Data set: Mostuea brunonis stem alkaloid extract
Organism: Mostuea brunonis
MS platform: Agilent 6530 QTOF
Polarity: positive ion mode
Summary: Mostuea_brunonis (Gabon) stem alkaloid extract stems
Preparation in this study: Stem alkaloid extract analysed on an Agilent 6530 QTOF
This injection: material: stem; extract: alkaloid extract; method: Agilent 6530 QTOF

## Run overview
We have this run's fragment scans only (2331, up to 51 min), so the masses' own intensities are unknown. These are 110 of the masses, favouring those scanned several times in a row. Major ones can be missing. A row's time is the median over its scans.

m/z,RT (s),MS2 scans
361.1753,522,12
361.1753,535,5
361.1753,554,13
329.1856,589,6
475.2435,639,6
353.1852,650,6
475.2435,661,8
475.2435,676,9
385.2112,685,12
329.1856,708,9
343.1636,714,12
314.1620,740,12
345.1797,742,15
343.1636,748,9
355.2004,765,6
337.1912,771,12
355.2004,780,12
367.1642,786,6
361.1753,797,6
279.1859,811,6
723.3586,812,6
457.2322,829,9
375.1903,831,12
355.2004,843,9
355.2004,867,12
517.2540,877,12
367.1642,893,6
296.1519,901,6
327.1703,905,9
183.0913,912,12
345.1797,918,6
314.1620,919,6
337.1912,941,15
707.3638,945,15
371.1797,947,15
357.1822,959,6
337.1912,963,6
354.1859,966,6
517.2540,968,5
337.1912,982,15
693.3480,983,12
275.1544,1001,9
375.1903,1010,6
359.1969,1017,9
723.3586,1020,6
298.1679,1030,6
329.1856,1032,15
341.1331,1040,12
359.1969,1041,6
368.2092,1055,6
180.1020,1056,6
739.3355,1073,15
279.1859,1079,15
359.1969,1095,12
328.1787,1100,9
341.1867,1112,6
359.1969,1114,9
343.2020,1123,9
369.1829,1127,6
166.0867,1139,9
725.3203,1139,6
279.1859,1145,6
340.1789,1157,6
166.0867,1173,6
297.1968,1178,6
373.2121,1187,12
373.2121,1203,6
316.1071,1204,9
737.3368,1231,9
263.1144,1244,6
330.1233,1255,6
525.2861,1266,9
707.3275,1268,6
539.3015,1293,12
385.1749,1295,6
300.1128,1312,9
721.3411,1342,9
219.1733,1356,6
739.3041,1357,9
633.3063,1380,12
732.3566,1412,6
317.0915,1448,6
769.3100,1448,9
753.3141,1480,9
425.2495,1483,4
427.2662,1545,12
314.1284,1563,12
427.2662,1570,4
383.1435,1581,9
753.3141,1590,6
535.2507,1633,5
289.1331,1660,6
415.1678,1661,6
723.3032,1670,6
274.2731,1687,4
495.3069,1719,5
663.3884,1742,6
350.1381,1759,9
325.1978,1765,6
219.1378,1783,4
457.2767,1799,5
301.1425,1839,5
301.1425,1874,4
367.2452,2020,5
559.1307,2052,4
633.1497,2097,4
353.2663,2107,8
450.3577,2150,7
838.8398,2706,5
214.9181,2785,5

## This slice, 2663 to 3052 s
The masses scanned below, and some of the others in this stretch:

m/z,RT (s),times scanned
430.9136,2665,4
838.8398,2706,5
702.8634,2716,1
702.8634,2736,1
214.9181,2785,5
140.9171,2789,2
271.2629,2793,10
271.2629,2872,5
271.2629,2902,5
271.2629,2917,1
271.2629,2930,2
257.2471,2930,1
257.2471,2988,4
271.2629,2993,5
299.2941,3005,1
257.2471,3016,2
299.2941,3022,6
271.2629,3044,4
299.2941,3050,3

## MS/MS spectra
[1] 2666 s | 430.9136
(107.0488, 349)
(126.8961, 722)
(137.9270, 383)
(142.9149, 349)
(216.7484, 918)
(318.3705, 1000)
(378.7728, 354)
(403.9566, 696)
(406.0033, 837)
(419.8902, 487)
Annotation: Likely salt cluster ion. (p = 0.65)

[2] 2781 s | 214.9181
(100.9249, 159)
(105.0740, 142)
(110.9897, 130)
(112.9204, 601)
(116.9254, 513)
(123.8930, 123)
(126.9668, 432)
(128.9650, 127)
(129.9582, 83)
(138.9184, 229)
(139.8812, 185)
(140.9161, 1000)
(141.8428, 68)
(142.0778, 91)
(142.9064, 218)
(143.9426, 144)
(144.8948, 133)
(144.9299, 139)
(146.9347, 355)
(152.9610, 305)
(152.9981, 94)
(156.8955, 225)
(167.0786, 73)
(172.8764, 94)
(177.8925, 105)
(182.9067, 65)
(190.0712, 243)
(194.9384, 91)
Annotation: Likely inorganic or metal-containing ion. (p = 0.65)

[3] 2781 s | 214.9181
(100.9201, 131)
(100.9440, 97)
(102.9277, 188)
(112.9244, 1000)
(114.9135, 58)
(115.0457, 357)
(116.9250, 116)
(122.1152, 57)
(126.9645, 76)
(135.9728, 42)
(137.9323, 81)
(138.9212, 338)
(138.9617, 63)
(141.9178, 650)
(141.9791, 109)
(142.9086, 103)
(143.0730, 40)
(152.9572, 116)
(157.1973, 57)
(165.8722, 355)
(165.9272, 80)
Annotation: Likely inorganic or metal-containing ion. (p = 0.65)

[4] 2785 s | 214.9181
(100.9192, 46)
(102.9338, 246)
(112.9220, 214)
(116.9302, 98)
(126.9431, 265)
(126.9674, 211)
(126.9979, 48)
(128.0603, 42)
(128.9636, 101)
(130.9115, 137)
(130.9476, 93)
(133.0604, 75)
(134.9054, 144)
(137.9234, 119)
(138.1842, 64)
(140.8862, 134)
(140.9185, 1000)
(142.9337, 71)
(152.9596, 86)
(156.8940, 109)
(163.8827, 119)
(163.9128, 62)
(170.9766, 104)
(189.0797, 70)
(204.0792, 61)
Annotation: Likely inorganic or metal-containing ion. (p = 0.65)

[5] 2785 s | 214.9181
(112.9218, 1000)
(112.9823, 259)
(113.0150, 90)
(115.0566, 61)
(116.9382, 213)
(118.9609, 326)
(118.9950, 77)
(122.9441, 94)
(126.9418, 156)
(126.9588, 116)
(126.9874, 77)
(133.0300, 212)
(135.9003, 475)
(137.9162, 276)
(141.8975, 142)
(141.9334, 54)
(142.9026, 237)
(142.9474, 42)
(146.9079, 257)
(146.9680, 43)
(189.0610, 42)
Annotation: Likely inorganic or metal-containing ion. (p = 0.65)

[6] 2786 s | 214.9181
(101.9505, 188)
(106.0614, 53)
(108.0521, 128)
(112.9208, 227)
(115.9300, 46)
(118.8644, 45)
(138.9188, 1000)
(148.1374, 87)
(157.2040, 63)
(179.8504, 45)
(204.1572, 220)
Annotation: Likely inorganic or metal-containing ion. (p = 0.65)

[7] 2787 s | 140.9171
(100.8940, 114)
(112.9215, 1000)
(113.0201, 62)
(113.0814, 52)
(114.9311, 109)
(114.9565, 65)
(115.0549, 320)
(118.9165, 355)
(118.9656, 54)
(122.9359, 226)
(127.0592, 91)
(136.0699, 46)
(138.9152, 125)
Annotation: Likely inorganic or metal-containing ion. (p = 0.65)

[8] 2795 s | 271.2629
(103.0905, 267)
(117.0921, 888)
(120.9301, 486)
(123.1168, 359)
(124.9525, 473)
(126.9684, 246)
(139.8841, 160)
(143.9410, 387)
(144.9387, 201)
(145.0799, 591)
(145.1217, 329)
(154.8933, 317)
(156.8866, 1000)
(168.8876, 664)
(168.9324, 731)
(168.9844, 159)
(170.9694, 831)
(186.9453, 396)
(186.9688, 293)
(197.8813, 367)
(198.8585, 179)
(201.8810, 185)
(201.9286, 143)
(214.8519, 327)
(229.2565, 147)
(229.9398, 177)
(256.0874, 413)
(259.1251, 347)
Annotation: By mass alone: 145.1217 C8H17O2+.

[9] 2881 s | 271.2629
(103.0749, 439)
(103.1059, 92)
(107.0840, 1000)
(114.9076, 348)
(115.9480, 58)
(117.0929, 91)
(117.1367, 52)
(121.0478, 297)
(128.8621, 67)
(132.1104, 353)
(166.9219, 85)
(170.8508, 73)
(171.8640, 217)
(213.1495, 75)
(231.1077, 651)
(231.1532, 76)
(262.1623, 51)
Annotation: Ion formula probably C17H35O2+. Much of the strong signal is not assigned to this ion.

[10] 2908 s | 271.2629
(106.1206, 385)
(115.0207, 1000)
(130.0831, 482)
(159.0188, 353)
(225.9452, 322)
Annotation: Ion formula probably C17H35O2+. Much of the strong signal is not assigned to this ion.

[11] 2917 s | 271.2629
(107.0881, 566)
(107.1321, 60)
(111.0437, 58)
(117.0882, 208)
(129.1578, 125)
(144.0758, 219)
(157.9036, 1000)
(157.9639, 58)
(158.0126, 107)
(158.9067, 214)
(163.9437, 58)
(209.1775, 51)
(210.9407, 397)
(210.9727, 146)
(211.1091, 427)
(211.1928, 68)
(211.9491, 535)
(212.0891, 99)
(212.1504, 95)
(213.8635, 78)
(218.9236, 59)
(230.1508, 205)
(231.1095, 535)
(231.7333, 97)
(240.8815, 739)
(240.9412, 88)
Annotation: Unassigned.

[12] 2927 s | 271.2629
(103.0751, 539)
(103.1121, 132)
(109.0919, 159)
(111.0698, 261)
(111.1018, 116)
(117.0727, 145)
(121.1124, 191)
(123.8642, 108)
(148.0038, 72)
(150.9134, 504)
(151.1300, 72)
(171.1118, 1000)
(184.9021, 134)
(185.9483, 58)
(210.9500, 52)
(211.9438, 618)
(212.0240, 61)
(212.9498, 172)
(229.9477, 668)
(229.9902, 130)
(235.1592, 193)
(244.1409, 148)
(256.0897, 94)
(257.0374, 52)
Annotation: By mass alone: 103.0751 C5H11O2+.

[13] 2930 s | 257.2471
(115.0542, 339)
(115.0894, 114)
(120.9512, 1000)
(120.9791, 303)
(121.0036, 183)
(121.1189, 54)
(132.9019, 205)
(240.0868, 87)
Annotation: Ion formula probably C16H33O2+. Much of the strong signal is not assigned to this ion.

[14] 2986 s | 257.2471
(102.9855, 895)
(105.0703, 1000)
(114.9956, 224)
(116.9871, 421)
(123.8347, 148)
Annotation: Ion formula probably C16H33O2+. Much of the strong signal is not assigned to this ion.

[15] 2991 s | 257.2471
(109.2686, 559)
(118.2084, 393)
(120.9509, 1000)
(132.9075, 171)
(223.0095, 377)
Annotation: Ion formula probably C16H33O2+. Much of the strong signal is not assigned to this ion.

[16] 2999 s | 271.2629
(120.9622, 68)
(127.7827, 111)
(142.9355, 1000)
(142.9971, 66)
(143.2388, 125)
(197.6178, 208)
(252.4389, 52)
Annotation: Ion formula probably C17H35O2+. Much of the strong signal is not assigned to this ion.

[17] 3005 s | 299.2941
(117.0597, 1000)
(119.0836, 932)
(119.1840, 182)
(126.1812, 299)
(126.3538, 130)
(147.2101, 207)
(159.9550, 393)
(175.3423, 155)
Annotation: Ion formula probably C19H39O2+. Much of the strong signal is not assigned to this ion.

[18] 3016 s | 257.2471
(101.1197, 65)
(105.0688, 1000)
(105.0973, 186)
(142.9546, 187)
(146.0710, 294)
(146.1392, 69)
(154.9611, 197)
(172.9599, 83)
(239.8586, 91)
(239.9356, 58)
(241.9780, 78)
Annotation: Unassigned.

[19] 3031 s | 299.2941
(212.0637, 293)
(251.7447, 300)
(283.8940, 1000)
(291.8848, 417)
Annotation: Ion formula probably C19H39O2+. Much of the strong signal is not assigned to this ion.

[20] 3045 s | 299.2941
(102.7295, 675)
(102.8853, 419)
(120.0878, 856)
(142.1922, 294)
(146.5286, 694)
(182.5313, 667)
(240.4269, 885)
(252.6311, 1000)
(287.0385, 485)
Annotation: Ion formula probably C19H39O2+. Much of the strong signal is not assigned to this ion.

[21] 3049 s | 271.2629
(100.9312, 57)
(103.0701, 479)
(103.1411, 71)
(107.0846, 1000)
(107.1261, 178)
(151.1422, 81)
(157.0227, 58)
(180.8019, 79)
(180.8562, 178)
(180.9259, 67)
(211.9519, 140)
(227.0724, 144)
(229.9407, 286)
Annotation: Ion formula probably C17H35O2+. Much of the strong signal is not assigned to this ion.

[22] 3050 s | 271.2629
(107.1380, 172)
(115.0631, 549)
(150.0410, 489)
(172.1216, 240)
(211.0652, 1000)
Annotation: Ion formula probably C17H35O2+. Much of the strong signal is not assigned to this ion.

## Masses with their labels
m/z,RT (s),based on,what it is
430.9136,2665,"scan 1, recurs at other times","probably a salt cluster ion (perhaps background, or a peak's tail)"
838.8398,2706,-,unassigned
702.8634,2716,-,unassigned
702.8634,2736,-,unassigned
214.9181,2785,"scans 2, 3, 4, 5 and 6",probably an inorganic or metal-containing ion
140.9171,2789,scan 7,probably an inorganic or metal-containing ion
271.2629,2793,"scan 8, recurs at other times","unassigned (perhaps background, or a peak's tail)"
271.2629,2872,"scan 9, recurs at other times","tentatively C17H35O2+ (the spectrum may be mixed) (perhaps background, or a peak's tail)"
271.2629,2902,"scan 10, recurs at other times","tentatively C17H35O2+ (the spectrum may be mixed) (perhaps background, or a peak's tail)"
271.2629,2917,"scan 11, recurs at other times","unassigned (perhaps background, or a peak's tail)"
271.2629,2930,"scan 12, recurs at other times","unassigned (perhaps background, or a peak's tail)"
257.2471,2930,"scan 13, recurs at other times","tentatively C16H33O2+ (the spectrum may be mixed) (perhaps background, or a peak's tail)"
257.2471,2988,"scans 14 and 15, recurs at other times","tentatively C16H33O2+ (the spectrum may be mixed) (perhaps background, or a peak's tail)"
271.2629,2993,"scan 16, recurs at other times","tentatively C17H35O2+ (the spectrum may be mixed) (perhaps background, or a peak's tail)"
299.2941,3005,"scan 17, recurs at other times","tentatively C19H39O2+ (the spectrum may be mixed) (perhaps background, or a peak's tail)"
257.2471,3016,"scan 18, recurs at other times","unassigned (perhaps background, or a peak's tail)"
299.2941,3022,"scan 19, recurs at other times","tentatively C19H39O2+ (the spectrum may be mixed) (perhaps background, or a peak's tail)"
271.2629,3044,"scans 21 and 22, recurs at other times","tentatively C17H35O2+ (the spectrum may be mixed) (perhaps background, or a peak's tail)"
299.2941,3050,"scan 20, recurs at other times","tentatively C19H39O2+ (the spectrum may be mixed) (perhaps background, or a peak's tail)"